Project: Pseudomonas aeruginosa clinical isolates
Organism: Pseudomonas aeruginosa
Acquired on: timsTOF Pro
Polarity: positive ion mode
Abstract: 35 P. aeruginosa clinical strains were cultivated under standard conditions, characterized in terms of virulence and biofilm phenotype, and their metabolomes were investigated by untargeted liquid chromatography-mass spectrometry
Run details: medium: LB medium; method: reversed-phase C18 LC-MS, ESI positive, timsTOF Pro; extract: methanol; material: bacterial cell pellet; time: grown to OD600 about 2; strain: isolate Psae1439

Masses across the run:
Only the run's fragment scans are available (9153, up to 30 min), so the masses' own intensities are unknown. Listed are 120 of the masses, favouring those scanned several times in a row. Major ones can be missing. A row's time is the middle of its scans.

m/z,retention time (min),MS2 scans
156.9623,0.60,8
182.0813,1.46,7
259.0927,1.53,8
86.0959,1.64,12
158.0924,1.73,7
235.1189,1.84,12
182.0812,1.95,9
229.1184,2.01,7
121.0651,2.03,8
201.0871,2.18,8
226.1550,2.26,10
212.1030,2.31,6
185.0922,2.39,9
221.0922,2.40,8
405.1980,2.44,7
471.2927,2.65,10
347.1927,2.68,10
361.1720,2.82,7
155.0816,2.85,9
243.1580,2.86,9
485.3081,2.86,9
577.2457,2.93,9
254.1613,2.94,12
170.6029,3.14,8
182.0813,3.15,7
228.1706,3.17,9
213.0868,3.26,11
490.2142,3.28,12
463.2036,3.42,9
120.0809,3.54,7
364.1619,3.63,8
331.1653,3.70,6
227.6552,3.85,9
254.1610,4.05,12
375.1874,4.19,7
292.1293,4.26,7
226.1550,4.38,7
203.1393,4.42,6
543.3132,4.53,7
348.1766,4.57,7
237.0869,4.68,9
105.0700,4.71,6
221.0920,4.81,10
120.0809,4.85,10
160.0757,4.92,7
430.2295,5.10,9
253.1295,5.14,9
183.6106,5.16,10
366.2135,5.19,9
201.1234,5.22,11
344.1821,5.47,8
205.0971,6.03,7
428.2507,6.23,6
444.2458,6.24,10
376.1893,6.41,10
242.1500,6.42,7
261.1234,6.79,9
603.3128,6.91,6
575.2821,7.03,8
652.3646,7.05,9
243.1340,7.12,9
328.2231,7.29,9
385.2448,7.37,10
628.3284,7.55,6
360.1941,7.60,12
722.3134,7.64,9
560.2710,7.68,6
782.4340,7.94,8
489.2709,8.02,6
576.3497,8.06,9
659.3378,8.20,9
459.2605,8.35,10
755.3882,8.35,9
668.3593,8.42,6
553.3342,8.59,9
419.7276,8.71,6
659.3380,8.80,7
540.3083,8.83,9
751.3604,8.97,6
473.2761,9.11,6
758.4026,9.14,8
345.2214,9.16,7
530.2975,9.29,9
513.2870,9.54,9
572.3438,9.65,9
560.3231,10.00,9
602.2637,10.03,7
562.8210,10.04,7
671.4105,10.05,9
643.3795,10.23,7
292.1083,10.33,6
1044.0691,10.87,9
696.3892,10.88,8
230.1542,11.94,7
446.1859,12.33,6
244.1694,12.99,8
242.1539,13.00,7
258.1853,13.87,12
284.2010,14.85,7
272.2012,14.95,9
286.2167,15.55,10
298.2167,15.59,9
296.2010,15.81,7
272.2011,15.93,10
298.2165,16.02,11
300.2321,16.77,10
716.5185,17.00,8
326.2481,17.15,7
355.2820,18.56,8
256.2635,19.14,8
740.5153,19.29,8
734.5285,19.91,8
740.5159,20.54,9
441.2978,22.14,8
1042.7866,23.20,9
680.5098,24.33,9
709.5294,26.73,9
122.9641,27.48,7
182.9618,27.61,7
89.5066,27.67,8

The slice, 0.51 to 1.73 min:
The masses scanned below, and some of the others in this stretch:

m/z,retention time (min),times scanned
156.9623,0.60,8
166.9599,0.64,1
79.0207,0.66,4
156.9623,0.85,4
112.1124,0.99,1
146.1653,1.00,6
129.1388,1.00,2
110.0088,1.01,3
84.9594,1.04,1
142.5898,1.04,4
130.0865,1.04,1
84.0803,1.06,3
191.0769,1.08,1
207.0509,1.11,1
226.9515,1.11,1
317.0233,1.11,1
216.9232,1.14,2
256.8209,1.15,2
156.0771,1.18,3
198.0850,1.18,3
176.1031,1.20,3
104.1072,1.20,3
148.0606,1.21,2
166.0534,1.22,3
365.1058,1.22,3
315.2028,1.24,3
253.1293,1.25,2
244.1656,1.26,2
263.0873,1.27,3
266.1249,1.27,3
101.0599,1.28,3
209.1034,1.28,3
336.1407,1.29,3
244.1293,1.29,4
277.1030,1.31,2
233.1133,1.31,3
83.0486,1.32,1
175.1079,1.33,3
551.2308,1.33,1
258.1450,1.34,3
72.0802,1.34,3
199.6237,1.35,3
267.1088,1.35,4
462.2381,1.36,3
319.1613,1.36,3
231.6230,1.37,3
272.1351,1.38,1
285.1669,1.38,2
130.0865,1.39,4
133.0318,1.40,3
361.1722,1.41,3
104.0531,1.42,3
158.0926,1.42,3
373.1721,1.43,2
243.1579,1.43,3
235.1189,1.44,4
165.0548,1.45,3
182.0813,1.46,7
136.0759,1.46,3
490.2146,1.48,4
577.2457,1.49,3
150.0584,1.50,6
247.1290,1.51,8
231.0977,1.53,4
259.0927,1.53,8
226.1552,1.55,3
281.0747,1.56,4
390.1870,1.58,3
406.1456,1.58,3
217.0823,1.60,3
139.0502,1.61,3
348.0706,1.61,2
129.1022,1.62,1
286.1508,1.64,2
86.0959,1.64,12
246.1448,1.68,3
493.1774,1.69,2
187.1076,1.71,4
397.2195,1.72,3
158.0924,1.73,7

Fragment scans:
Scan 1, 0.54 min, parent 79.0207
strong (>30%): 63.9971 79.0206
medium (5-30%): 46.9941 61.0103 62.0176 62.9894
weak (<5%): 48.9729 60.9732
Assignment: [M+H]+ of C2H6OS, probably Dimethyl sulfoxide, C[S+](C)[O-].
Ranked candidates for C2H6OS [M+H]+: Dimethyl sulfoxide, C[S+](C)[O-] 78%; something else 22%
Fragment ions: m/z 79.0206 C2H7OS+ precursor; m/z 62.9894 CH3OS+ (loss of CH4); m/z 61.0103 C2H5S+ (loss of H2O); m/z 46.9941 CH3S+ (loss of CH4O)

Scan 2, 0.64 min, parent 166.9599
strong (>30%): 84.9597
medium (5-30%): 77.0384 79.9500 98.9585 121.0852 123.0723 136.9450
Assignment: Likely inorganic or metal-containing ion.

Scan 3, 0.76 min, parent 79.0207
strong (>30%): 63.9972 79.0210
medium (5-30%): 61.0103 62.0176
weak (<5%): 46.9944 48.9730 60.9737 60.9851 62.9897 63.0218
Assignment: [M+H]+ of C2H6OS, probably Dimethyl sulfoxide, C[S+](C)[O-].
Ranked candidates for C2H6OS [M+H]+: Dimethyl sulfoxide, C[S+](C)[O-] 78%; something else 22%
Fragment ions: m/z 79.0210 C2H7OS+ precursor; m/z 61.0103 C2H5S+ (loss of H2O)

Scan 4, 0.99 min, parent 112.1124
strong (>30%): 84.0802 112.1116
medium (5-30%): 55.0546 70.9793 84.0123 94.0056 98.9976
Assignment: The ion is C7H14N+.
Fragment ions: m/z 112.1116 C7H14N+ precursor; m/z 84.0802 C5H10N+ (loss of C2H4); m/z 55.0546 C4H7+ (loss of C3H7N)

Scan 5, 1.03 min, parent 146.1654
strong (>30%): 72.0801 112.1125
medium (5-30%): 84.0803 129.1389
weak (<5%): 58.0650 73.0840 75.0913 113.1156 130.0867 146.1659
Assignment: Level 2: spermidine | C7H19N3 | [M+H]+ | C(CCN)CNCCCN. Compound class: Organic nitrogen compounds / Organonitrogen compounds.
Fragment ions: m/z 146.1659 C7H20N3+ precursor; m/z 129.1389 C7H17N2+ (loss of NH3); m/z 75.0913 C3H11N2+ (loss of C4H9N); m/z 72.0801 C4H10N+ (loss of C3H10N2); m/z 58.0650 C3H8N+ (loss of C4H12N2)

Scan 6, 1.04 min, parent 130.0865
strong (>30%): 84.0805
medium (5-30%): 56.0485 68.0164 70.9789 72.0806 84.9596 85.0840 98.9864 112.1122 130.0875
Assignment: C6H12NO2+; most likely C6H11NO2 as [M+H]+. No structure assigned. Likely class: Carboxylic acids and derivatives.
Ranked candidates for C6H11NO2 [M+H]+: Pipecolic acid, O=C(O)C1CCCCN1 28%; something else 72%
Fragment ions: m/z 130.0875 C6H12NO2+ precursor; m/z 84.0805 C5H10N+ (loss of CH2O2); m/z 72.0806 C4H10N+ (loss of C2H2O2)

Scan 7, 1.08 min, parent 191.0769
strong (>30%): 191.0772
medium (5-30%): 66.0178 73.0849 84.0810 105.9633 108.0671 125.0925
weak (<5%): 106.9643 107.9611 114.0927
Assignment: No confident match or formula.

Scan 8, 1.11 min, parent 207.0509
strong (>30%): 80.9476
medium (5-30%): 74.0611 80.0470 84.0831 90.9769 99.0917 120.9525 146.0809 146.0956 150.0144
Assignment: Small ions: 146.0809 C6H12NO3+.

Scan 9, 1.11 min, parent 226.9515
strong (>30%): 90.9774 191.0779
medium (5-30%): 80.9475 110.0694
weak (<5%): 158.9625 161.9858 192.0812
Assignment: Likely salt cluster ion.

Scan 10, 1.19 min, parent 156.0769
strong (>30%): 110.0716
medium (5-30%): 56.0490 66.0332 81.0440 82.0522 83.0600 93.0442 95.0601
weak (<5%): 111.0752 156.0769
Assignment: Level 2: histidine | C6H9N3O2 | [M+H]+ | O=C(O)C(N)Cc1cnc[nH]1. Belongs to Organic acids and derivatives / Carboxylic acids and derivatives.
Fragment ions: m/z 156.0769 C6H10N3O2+ precursor; m/z 110.0716 C5H8N3+ histidine immonium; m/z 95.0601 C5H7N2+ (loss of CH3NO2); m/z 93.0442 C5H5N2+ (loss of CH5NO2); m/z 83.0600 C4H7N2+ (loss of C2H3NO2); m/z 81.0440 C4H5N2+ (loss of C2H5NO2); m/z 56.0490 C3H6N+

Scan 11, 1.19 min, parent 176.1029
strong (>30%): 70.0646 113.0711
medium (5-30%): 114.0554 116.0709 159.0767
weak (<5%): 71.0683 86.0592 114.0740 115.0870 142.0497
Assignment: Level 2: Citrulline | C6H13N3O3 | [M+H]+ | NC(=O)NCCCC(N)C(=O)O. Class: Organic acids and derivatives > Carboxylic acids and derivatives.
Fragment ions: m/z 159.0767 C6H11N2O3+ (loss of NH3); m/z 116.0709 C5H10NO2+ (loss of CH4N2O); m/z 115.0870 C5H11N2O+ (loss of CH3NO2); m/z 114.0554 C5H8NO2+ (loss of CH6N2O); m/z 113.0711 C5H9N2O+ (loss of CH5NO2); m/z 86.0592 C4H8NO+ (loss of C2H6N2O2); m/z 70.0646 C4H8N+

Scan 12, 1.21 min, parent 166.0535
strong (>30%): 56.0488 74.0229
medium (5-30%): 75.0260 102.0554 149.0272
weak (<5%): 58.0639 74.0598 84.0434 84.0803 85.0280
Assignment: Level 2: Methionine sulfoxide | C5H11NO3S | [M+H]+ | C[S+]([O-])CCC(N)C(=O)O. Compound class: Organic acids and derivatives / Carboxylic acids and derivatives.
Fragment ions: m/z 149.0272 C5H9O3S+ (loss of NH3); m/z 102.0554 C4H8NO2+ (loss of CH4OS); m/z 85.0280 C4H5O2+; m/z 74.0598 C3H8NO+ (loss of C2H4O2S); m/z 74.0229 C2H4NO2+ (loss of C3H8OS); m/z 56.0488 C3H6N+

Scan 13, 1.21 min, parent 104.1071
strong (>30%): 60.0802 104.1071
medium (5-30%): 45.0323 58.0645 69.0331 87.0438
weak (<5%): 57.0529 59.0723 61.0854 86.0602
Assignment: [M]+ of C5H14NO: Choline, C[N+](C)(C)CCO. Likely class: Organonitrogen compounds.
Ranked candidates for C5H14NO [M]+: Choline, C[N+](C)(C)CCO 93%; something else 7%
Fragment ions: m/z 104.1071 C5H14NO+ precursor; m/z 60.0802 C3H10N+ protonated trimethylamine; m/z 58.0645 C3H8N+ dimethyliminium

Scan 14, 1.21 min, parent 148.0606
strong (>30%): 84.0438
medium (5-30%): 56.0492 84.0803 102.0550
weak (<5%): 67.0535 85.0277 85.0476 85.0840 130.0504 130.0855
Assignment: [M+H]+ of glutamic acid (C5H9NO4); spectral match. NC(CCC(=O)O)C(=O)O. (Organic acids and derivatives > Carboxylic acids and derivatives).
Fragment ions: m/z 130.0504 C5H8NO3+ (loss of H2O); m/z 102.0550 C4H8NO2+ (loss of CH2O2); m/z 85.0277 C4H5O2+ (loss of CH5NO2); m/z 84.0438 C4H6NO+ (loss of CH2O2 + H2O); m/z 56.0492 C3H6N+ (loss of C2H4O4)

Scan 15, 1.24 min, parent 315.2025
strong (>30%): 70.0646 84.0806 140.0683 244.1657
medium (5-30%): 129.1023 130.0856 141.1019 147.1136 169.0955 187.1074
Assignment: [M+H]+ of C14H26N4O4: alanylprolyllysine, CC(N)C(=O)N1CCCC1C(=O)NC(CCCCN)C(=O)O, or an isomer much like it. Likely class: Polypeptides.
Ranked candidates for C14H26N4O4 [M+H]+: alanylprolyllysine, CC(N)C(=O)N1CCCC1C(=O)NC(CCCCN)C(=O)O 43%; Lys-Pro-Ala, CC(NC(=O)C1CCCN1C(=O)C(N)CCCCN)C(=O)O 9%; something else 48%
Fragment ions: m/z 244.1657 C11H22N3O3+ (loss of C3H5NO); m/z 187.1074 C8H15N2O3+; m/z 147.1136 C6H15N2O2+; m/z 141.1019 C7H13N2O+; m/z 130.0856 C6H12NO2+; m/z 129.1023 C6H13N2O+; m/z 84.0806 C5H10N+; m/z 70.0646 C4H8N+

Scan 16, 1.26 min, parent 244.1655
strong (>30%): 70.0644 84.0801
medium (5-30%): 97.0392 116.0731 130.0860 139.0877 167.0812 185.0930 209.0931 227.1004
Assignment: The ion is C11H22N3O3+. Likely class: Carboxylic acids and derivatives. May be an in-source fragment.
Fragment ions: m/z 185.0930 C8H13N2O3+ (loss of C3H9N); m/z 167.0812 C8H11N2O2+; m/z 139.0877 C7H11N2O+; m/z 130.0860 C6H12NO2+; m/z 97.0392 C4H5N2O+; m/z 84.0801 C5H10N+; m/z 70.0644 C4H8N+

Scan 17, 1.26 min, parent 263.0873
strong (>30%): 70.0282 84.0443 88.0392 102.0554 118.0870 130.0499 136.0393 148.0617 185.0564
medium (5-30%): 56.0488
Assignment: Formula C9H14N2O7, ion [M+H]+. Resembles Asp-Glu (NC(CC(=O)O)C(O)=NC(CCC(=O)O)C(=O)O) but not peak for peak; possibly an isomer. Class: Organic acids and derivatives > Carboxylic acids and derivatives.
Fragment ions: m/z 185.0564 C7H9N2O4+ (loss of C2H6O3); m/z 136.0393 C7H6NO2+; m/z 130.0499 C5H8NO3+; m/z 102.0554 C4H8NO2+; m/z 88.0392 C3H6NO2+; m/z 84.0443 C4H6NO+; m/z 70.0282 C3H4NO+

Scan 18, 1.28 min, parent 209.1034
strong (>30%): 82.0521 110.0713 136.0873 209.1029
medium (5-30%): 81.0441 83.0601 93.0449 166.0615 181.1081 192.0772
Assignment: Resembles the [M+H]+ spectrum of Cyclo(his-pro) (O=C1NC(Cc2cnc[nH]2)C(=O)N2CCCC12, m/z 235.1190); the precursor differs by -C2H2. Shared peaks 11, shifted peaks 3. That gives C9H12N4O2 ([M+H]+). Most simply C2H2 fewer, position undetermined. The scaffold is a hypothesis.
Fragment ions: m/z 209.1029 C9H13N4O2+ precursor; m/z 181.1081 C8H13N4O+ (loss of CO); m/z 166.0615 C7H8N3O2+ (loss of C2H5N); m/z 136.0873 C7H10N3+ (loss of C2H3NO2); m/z 110.0713 C5H8N3+ (loss of C4H5NO2); m/z 93.0449 C5H5N2+; m/z 83.0601 C4H7N2+; m/z 81.0441 C4H5N2+

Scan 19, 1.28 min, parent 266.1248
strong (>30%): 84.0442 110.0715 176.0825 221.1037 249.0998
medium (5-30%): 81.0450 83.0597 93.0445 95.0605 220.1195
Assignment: C11H16N5O3+; most likely C11H15N5O3 as [M+H]+. No structure assigned. Likely class: Carboxylic acids and derivatives.
Ranked candidates: NC(=O)CCC1NC(=O)C(Cc2cnc[nH]2)NC1=O as [M+H]+ (in silico) 16%; NC(=O)C(Cc1cnc[nH]1)NC(=O)C1CCC(=O)N1 as [M+H]+ 6%; glutaminylhistidine, NC(=O)CCC(N)C(=O)NC(Cc1cnc[nH]1)C(=O)O as [M+H-H2O]+ 3%; something else 75%
Fragment ions: m/z 221.1037 C10H13N4O2+ (loss of CH3NO); m/z 220.1195 C10H14N5O+ (loss of CH2O2); m/z 176.0825 C9H10N3O+ (loss of C2H6N2O2); m/z 110.0715 C5H8N3+; m/z 95.0605 C5H7N2+; m/z 93.0445 C5H5N2+; m/z 84.0442 C4H6NO+; m/z 83.0597 C4H7N2+; m/z 81.0450 C4H5N2+

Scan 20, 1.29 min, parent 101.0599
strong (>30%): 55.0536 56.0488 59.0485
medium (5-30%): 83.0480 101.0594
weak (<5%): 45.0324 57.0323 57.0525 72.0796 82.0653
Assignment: C5H9O2+; most likely C5H8O2 as [M+H]+. No structure assigned.
Ranked candidates for C5H8O2 [M+H]+: 5-valerolactone, O=C1CCCCO1 49%; 4-pentenoic acid, C=CCCC(=O)O 5%; Gamma-Valerolactone, CC1CCC(=O)O1 5%; Glutaraldehyde, O=CCCCC=O 3%; something else 38%
Fragment ions: m/z 101.0594 C5H9O2+ precursor; m/z 59.0485 C3H7O+ (loss of C2H2O); m/z 55.0536 C4H7+ (loss of CH2O2)

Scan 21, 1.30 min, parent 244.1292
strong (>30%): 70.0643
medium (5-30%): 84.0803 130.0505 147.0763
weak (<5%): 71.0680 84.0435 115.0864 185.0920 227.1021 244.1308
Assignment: The ion is C10H18N3O4+. Likely class: Carboxylic acids and derivatives. May be an in-source fragment.
Fragment ions: m/z 244.1308 C10H18N3O4+ precursor; m/z 147.0763 C5H11N2O3+ (loss of C5H7NO); m/z 130.0505 C5H8NO3+; m/z 84.0803 C5H10N+; m/z 70.0643 C4H8N+

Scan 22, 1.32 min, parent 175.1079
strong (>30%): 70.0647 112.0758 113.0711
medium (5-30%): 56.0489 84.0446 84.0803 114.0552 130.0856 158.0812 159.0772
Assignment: The ion is C7H15N2O3+. Likely class: Carboxylic acids and derivatives.
Fragment ions: m/z 159.0772 C6H11N2O3+ (loss of CH4); m/z 158.0812 C7H12NO3+ (loss of NH3); m/z 130.0856 C6H12NO2+ (loss of CH3NO); m/z 114.0552 C5H8NO2+ (loss of C2H7NO); m/z 113.0711 C5H9N2O+ (loss of C2H6O2); m/z 112.0758 C6H10NO+ (loss of CH5NO2); m/z 84.0803 C5H10N+ (loss of C2H5NO3); m/z 84.0446 C4H6NO+ (loss of C3H9NO2); m/z 70.0647 C4H8N+; m/z 56.0489 C3H6N+

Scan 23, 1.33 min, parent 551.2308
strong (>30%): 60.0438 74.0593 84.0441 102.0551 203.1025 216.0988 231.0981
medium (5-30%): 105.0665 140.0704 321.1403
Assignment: C20H35N6O12+; most likely C20H34N6O12 as [M+H]+. No structure assigned. Likely class: Carboxylic acids and derivatives.
Ranked candidates for C20H34N6O12 [M+H]+: CC(O)C(N)C(=O)NC(CCC(=O)O)C(=O)NC(CO)C(=O)NC(CCC(N)=O)C(=O)NC(CO)C(=O)O (in silico) 11%; something else 89%
Fragment ions: m/z 321.1403 C11H21N4O7+; m/z 216.0988 C8H14N3O4+; m/z 203.1025 C8H15N2O4+; m/z 140.0704 C7H10NO2+; m/z 105.0665 C3H9N2O2+; m/z 102.0551 C4H8NO2+; m/z 84.0441 C4H6NO+; m/z 74.0593 C3H8NO+; m/z 60.0438 C2H6NO+

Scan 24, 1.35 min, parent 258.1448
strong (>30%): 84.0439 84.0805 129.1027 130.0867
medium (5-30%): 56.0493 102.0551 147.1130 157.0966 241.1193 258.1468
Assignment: The ion is C11H20N3O4+. Likely class: Carboxylic acids and derivatives.
Fragment ions: m/z 258.1468 C11H20N3O4+ precursor; m/z 241.1193 C11H17N2O4+ (loss of NH3); m/z 157.0966 C7H13N2O2+; m/z 147.1130 C6H15N2O2+; m/z 130.0867 C6H12NO2+; m/z 129.1027 C6H13N2O+; m/z 102.0551 C4H8NO2+; m/z 84.0805 C5H10N+; m/z 84.0439 C4H6NO+; m/z 56.0493 C3H6N+

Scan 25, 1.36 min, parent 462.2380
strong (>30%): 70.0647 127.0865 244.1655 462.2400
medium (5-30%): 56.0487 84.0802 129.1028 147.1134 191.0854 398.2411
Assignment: C19H36N5O6S+; most likely C19H35N5O6S as [M+H]+. No structure assigned. Likely class: Polypeptides.
Ranked candidates for C19H35N5O6S [M+H]+: CC(NC(=O)C(N)CCS(C)=O)C(=O)N1CCCC1C(=O)NC(CCCCN)C(=O)O (in silico) 13%; something else 87%
Fragment ions: m/z 462.2400 C19H36N5O6S+ precursor; m/z 398.2411 C18H32N5O5+ (loss of CH4OS); m/z 244.1655 C11H22N3O3+; m/z 147.1134 C6H15N2O2+; m/z 129.1028 C6H13N2O+; m/z 127.0865 C6H11N2O+; m/z 84.0802 C5H10N+; m/z 70.0647 C4H8N+; m/z 56.0487 C3H6N+

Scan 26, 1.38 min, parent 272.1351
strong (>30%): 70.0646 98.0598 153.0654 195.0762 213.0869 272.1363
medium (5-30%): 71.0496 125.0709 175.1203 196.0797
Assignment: C10H18N5O4+; most likely C10H17N5O4 as [M+H]+. No structure assigned. Likely class: Carboxylic acids and derivatives.
Ranked candidates for C10H17N5O4 [M+H]+: cyclo(L-arginyl-aspartyl), N=C(N)NCCCC1NC(=O)C(CC(=O)O)NC1=O 39%; something else 61%
Fragment ions: m/z 272.1363 C10H18N5O4+ precursor; m/z 213.0869 C9H13N2O4+ (loss of CH5N3); m/z 195.0762 C9H11N2O3+ (loss of CH7N3O); m/z 153.0654 C7H9N2O2+; m/z 125.0709 C6H9N2O+; m/z 98.0598 C5H8NO+; m/z 71.0496 C4H7O+; m/z 70.0646 C4H8N+

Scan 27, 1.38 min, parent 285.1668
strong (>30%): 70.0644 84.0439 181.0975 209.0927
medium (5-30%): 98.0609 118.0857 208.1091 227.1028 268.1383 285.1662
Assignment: C11H21N6O3+; most likely C11H20N6O3 as [M+H]+. No structure assigned. Likely class: Carboxylic acids and derivatives.
Ranked candidates for C11H20N6O3 [M+H]+: N=C(N)NCCCC1NC(=O)C(CCC(N)=O)NC1=O (in silico) 14%; something else 86%
Fragment ions: m/z 285.1662 C11H21N6O3+ precursor; m/z 208.1091 C10H14N3O2+ (loss of CH7N3O); m/z 181.0975 C9H13N2O2+; m/z 118.0857 C5H12NO2+; m/z 98.0609 C5H8NO+; m/z 84.0439 C4H6NO+; m/z 70.0644 C4H8N+

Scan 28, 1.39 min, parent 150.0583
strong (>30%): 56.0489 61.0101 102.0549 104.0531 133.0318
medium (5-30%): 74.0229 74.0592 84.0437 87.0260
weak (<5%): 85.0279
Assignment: Putatively Methionine (C5H11NO2S, [M+H]+): CSCCC(N)C(=O)O. Belongs to Organic acids and derivatives > Carboxylic acids and derivatives.
Fragment ions: m/z 133.0318 C5H9O2S+ (loss of NH3); m/z 104.0531 C4H10NS+ (loss of CH2O2); m/z 102.0549 C4H8NO2+ (loss of CH4S); m/z 87.0260 C4H7S+ (loss of CH5NO2); m/z 85.0279 C4H5O2+; m/z 84.0437 C4H6NO+; m/z 74.0592 C3H8NO+ (loss of C2H4OS); m/z 74.0229 C2H4NO2+ (loss of C3H8S); m/z 61.0101 C2H5S+ (loss of C3H7NO2); m/z 56.0489 C3H6N+ (loss of C2H6O2S)

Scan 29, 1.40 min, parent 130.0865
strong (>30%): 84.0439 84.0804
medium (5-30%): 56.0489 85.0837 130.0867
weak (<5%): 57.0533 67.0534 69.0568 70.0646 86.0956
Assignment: The ion is C6H12NO2+. Likely class: Carboxylic acids and derivatives.
Fragment ions: m/z 130.0867 C6H12NO2+ precursor; m/z 84.0804 C5H10N+ (loss of CH2O2); m/z 84.0439 C4H6NO+ (loss of C2H6O); m/z 56.0489 C3H6N+ (loss of C3H6O2)

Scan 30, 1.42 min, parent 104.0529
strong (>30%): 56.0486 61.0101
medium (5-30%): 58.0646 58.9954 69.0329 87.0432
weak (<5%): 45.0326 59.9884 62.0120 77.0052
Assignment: C4H10NS+; most likely C4H9NS as [M+H]+. No structure assigned. A better scan would help confirm this.
Ranked candidates for C4H9NS [M+H]+: CSCCC=N (in silico) 13%; 1-(methylsulfanylmethyl)aziridine, CSCN1CC1 7%; N-(methylsulfanylmethyl)ethenamine, C=CNCSC 6%; something else 74%
Fragment ions: m/z 61.0101 C2H5S+ (loss of C2H5N); m/z 58.9954 C2H3S+ (loss of C2H7N); m/z 58.0646 C3H8N+ (loss of CH2S); m/z 56.0486 C3H6N+ (loss of CH4S)

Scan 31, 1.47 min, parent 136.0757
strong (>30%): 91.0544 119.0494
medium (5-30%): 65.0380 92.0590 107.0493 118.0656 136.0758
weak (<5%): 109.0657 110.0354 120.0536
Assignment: The ion is C8H10NO+. May be an in-source fragment.
Fragment ions: m/z 136.0758 C8H10NO+ precursor; m/z 119.0494 C8H7O+ (loss of NH3); m/z 118.0656 C8H8N+ (loss of H2O); m/z 107.0493 C7H7O+ (loss of CH3N); m/z 91.0544 C7H7+ (loss of CH3NO); m/z 65.0380 C5H5+ (loss of C3H5NO)

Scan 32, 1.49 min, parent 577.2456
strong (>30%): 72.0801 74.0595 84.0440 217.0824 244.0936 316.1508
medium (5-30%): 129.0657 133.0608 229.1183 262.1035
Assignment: C22H37N6O12+; most likely C22H36N6O12 as [M+H]+. No structure assigned.
Ranked candidates for C22H36N6O12 [M+H]+: CC(C)C(NC(=O)C(CC(=O)O)NC(=O)C(N)C(C)O)C(=O)NC(CCC(=O)O)C(=O)NC(CC(N)=O)C(=O)O (in silico) 10%; something else 90%
Fragment ions: m/z 316.1508 C13H22N3O6+; m/z 262.1035 C9H16N3O6+; m/z 244.0936 C9H14N3O5+; m/z 229.1183 C10H17N2O4+; m/z 133.0608 C4H9N2O3+; m/z 129.0657 C5H9N2O2+; m/z 84.0440 C4H6NO+; m/z 74.0595 C3H8NO+; m/z 72.0801 C4H10N+

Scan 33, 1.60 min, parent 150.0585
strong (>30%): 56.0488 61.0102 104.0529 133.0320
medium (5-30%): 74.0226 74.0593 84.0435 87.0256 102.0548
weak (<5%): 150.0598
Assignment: C5H11NO2S, seen as [M+H]+. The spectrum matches Methionine, CSCCC(N)C(=O)O (MSI level 2). Isomers are not excluded. Compound class: Carboxylic acids and derivatives.
Fragment ions: m/z 150.0598 C5H12NO2S+ precursor; m/z 133.0320 C5H9O2S+ (loss of NH3); m/z 104.0529 C4H10NS+ (loss of CH2O2); m/z 102.0548 C4H8NO2+ (loss of CH4S); m/z 87.0256 C4H7S+ (loss of CH5NO2); m/z 84.0435 C4H6NO+; m/z 74.0593 C3H8NO+ (loss of C2H4OS); m/z 61.0102 C2H5S+ (loss of C3H7NO2); m/z 56.0488 C3H6N+ (loss of C2H6O2S)

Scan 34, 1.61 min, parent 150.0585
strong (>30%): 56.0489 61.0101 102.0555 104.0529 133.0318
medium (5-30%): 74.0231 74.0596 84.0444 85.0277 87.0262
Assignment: Level 2: Methionine | C5H11NO2S | [M+H]+ | CSCCC(N)C(=O)O. Belongs to Organic acids and derivatives > Carboxylic acids and derivatives.
Fragment ions: m/z 133.0318 C5H9O2S+ (loss of NH3); m/z 104.0529 C4H10NS+ (loss of CH2O2); m/z 102.0555 C4H8NO2+ (loss of CH4S); m/z 87.0262 C4H7S+ (loss of CH5NO2); m/z 85.0277 C4H5O2+; m/z 84.0444 C4H6NO+; m/z 74.0596 C3H8NO+ (loss of C2H4OS); m/z 74.0231 C2H4NO2+ (loss of C3H8S); m/z 61.0101 C2H5S+ (loss of C3H7NO2); m/z 56.0489 C3H6N+ (loss of C2H6O2S)

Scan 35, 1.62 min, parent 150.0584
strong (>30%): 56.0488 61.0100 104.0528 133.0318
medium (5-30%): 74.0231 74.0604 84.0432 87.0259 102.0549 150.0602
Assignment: C5H11NO2S, seen as [M+H]+. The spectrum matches Methionine, CSCCC(N)C(=O)O (MSI level 2). (Organic acids and derivatives > Carboxylic acids and derivatives).
Fragment ions: m/z 150.0602 C5H12NO2S+ precursor; m/z 133.0318 C5H9O2S+ (loss of NH3); m/z 104.0528 C4H10NS+ (loss of CH2O2); m/z 102.0549 C4H8NO2+ (loss of CH4S); m/z 87.0259 C4H7S+ (loss of CH5NO2); m/z 74.0604 C3H8NO+ (loss of C2H4OS); m/z 74.0231 C2H4NO2+ (loss of C3H8S); m/z 61.0100 C2H5S+ (loss of C3H7NO2); m/z 56.0488 C3H6N+ (loss of C2H6O2S)

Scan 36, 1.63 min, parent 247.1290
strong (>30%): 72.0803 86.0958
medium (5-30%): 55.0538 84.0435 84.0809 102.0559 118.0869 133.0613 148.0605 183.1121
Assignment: Tentative: Val-Glu (C10H18N2O5, [M+H]+), CC(C)C(N)C(=O)NC(CCC(=O)O)C(=O)O, or a close isomer. Belongs to Carboxylic acids and derivatives.
Fragment ions: m/z 148.0605 C5H10NO4+ (loss of C5H9NO); m/z 102.0559 C4H8NO2+; m/z 84.0435 C4H6NO+; m/z 72.0803 C4H10N+; m/z 55.0538 C4H7+

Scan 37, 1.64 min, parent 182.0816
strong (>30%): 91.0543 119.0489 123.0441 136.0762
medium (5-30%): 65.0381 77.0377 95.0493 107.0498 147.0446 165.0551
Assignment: [M+H]+, C9H11NO3, C(N)(Cc1ccc(O)cc1)C(=O)O, Tyrosine [level 2]. Compound class: Organic acids and derivatives / Carboxylic acids and derivatives.
Fragment ions: m/z 165.0551 C9H9O3+ (loss of NH3); m/z 147.0446 C9H7O2+ (loss of H2O + NH3); m/z 136.0762 C8H10NO+ tyrosine immonium; m/z 123.0441 C7H7O2+ (loss of C2H5NO); m/z 119.0489 C8H7O+ (loss of CH5NO2); m/z 107.0498 C7H7O+ hydroxybenzyl; m/z 95.0493 C6H7O+ (loss of C3H5NO2); m/z 91.0543 C7H7+ benzyl/tropylium; m/z 77.0377 C6H5+ phenyl; m/z 65.0381 C5H5+

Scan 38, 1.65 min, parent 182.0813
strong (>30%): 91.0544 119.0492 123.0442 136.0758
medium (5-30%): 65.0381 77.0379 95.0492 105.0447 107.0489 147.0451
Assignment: Putatively Tyrosine (C9H11NO3, [M+H]+): NC(Cc1ccc(O)cc1)C(=O)O. Class: Carboxylic acids and derivatives.
Fragment ions: m/z 147.0451 C9H7O2+ (loss of H2O + NH3); m/z 136.0758 C8H10NO+ tyrosine immonium; m/z 123.0442 C7H7O2+ (loss of C2H5NO); m/z 119.0492 C8H7O+ (loss of CH5NO2); m/z 107.0489 C7H7O+ hydroxybenzyl; m/z 95.0492 C6H7O+ (loss of C3H5NO2); m/z 91.0544 C7H7+ benzyl/tropylium; m/z 77.0379 C6H5+ phenyl; m/z 65.0381 C5H5+

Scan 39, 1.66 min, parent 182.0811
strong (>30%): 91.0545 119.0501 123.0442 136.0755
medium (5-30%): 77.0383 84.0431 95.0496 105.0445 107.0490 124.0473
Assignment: Neutral formula C9H11NO3 ([M+H]+); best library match Tyrosine, SMILES NC(Cc1ccc(O)cc1)C(=O)O. (Organic acids and derivatives > Carboxylic acids and derivatives).
Fragment ions: m/z 136.0755 C8H10NO+ tyrosine immonium; m/z 123.0442 C7H7O2+ (loss of C2H5NO); m/z 119.0501 C8H7O+ (loss of CH5NO2); m/z 107.0490 C7H7O+ hydroxybenzyl; m/z 95.0496 C6H7O+ (loss of C3H5NO2); m/z 91.0545 C7H7+ benzyl/tropylium; m/z 77.0383 C6H5+ phenyl

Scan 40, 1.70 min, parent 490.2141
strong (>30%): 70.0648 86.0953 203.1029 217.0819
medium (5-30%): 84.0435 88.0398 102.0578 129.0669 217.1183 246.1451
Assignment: C19H32N5O10+; most likely C19H31N5O10 as [M+H]+. No structure assigned. Likely class: Polypeptides.
Fragment ions: m/z 246.1451 C10H20N3O4+; m/z 217.1183 C9H17N2O4+; m/z 217.0819 C8H13N2O5+; m/z 203.1029 C8H15N2O4+; m/z 129.0669 C5H9N2O2+; m/z 88.0398 C3H6NO2+; m/z 70.0648 C4H8N+

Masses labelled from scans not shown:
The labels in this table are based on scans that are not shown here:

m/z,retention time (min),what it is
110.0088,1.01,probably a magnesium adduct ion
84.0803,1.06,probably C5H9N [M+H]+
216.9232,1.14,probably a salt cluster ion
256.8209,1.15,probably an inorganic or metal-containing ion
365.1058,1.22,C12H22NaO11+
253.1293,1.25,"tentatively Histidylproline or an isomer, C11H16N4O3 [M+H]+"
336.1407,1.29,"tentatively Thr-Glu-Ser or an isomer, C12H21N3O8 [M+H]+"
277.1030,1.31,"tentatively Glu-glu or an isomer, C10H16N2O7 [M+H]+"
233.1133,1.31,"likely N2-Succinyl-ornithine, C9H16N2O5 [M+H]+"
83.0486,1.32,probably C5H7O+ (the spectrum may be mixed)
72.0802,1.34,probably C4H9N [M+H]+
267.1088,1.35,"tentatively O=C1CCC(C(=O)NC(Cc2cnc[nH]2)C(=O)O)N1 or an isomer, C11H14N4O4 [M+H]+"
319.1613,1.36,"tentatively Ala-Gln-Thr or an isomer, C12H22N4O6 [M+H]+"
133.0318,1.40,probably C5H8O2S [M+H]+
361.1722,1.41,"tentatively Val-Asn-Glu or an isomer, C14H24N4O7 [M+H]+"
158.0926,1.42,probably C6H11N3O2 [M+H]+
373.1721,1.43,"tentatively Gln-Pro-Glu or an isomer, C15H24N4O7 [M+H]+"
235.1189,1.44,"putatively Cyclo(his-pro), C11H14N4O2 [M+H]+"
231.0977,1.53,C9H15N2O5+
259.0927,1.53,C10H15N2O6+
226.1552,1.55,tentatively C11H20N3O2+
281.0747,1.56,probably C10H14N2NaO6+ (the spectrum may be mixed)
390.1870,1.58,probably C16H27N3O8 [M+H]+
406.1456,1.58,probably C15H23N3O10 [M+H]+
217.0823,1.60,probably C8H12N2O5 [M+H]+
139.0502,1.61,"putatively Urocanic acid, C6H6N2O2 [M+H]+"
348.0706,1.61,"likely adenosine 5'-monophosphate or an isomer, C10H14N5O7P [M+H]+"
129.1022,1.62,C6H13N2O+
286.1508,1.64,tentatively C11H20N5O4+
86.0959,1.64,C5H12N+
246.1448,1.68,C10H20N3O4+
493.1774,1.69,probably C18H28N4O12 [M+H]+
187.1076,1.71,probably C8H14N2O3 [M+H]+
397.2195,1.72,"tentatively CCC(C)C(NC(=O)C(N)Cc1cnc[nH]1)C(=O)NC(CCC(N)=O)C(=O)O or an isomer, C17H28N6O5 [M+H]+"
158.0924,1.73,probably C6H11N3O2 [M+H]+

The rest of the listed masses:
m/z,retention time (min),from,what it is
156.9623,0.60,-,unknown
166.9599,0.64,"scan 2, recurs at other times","probably an inorganic or metal-containing ion (perhaps background, or a peak's tail)"
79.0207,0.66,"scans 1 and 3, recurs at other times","likely Dimethyl sulfoxide, C2H6OS [M+H]+, usually a lab contaminant (perhaps background, or a peak's tail)"
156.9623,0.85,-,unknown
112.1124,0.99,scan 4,C7H14N+
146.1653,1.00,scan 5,"putatively spermidine, C7H19N3 [M+H]+"
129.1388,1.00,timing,probably [M+H-NH3]+ of the molecule that gives 146.1653 (putatively spermidine)
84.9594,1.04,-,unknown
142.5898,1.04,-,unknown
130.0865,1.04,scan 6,probably C6H11NO2 [M+H]+
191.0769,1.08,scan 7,unknown
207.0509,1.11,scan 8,unknown
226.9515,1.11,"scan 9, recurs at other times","probably a salt cluster ion (perhaps background, or a peak's tail)"
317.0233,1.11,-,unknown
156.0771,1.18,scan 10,"putatively histidine, C6H9N3O2 [M+H]+"
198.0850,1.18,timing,probably [M+Na]+ of the molecule that gives 176.1031 (putatively Citrulline)
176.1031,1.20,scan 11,"putatively Citrulline, C6H13N3O3 [M+H]+"
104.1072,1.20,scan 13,"Choline, C5H14NO [M]+"
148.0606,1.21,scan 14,"putatively glutamic acid, C5H9NO4 [M+H]+"
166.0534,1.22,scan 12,"putatively Methionine sulfoxide, C5H11NO3S [M+H]+"
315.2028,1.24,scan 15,"alanylprolyllysine or an isomer, C14H26N4O4 [M+H]+"
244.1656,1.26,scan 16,C11H22N3O3+
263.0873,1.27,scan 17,"tentatively Asp-Glu or an isomer, C9H14N2O7 [M+H]+"
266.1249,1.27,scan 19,probably C11H15N5O3 [M+H]+
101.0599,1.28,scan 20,probably C5H8O2 [M+H]+
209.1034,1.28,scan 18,probably C9H12N4O2 [M+H]+
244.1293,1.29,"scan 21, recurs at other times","C10H18N3O4+ (perhaps background, or a peak's tail)"
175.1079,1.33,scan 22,C7H15N2O3+
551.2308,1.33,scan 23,probably C20H34N6O12 [M+H]+
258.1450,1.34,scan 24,C11H20N3O4+
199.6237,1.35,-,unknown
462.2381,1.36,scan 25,probably C19H35N5O6S [M+H]+
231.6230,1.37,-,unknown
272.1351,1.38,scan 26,probably C10H17N5O4 [M+H]+
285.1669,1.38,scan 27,probably C11H20N6O3 [M+H]+
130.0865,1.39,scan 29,C6H12NO2+
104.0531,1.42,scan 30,probably C4H9NS [M+H]+
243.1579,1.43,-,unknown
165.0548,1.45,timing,probably [M+H-NH3]+ of the molecule that gives 182.0813 (putatively Tyrosine)
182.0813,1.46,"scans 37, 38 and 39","putatively Tyrosine, C9H11NO3 [M+H]+"
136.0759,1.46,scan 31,C8H10NO+
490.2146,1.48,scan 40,probably C19H31N5O10 [M+H]+
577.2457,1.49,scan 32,probably C22H36N6O12 [M+H]+
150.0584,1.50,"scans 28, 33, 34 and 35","putatively Methionine, C5H11NO2S [M+H]+"
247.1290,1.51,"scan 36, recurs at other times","tentatively Val-Glu or an isomer, C10H18N2O5 [M+H]+ (perhaps background, or a peak's tail)"

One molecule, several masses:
- At 1.00 min, 2 masses probably come from one molecule, putatively spermidine (C7H19N3): 146.1653 [M+H]+ and 129.1388 [M+H-NH3]+.
- At 1.20 min, 2 masses probably come from one molecule, putatively Citrulline (C6H13N3O3): 176.1031 [M+H]+ and 198.0850 [M+Na]+.
- At 1.46 min, 2 masses probably come from one molecule, putatively Tyrosine (C9H11NO3): 182.0813 [M+H]+ and 165.0548 [M+H-NH3]+.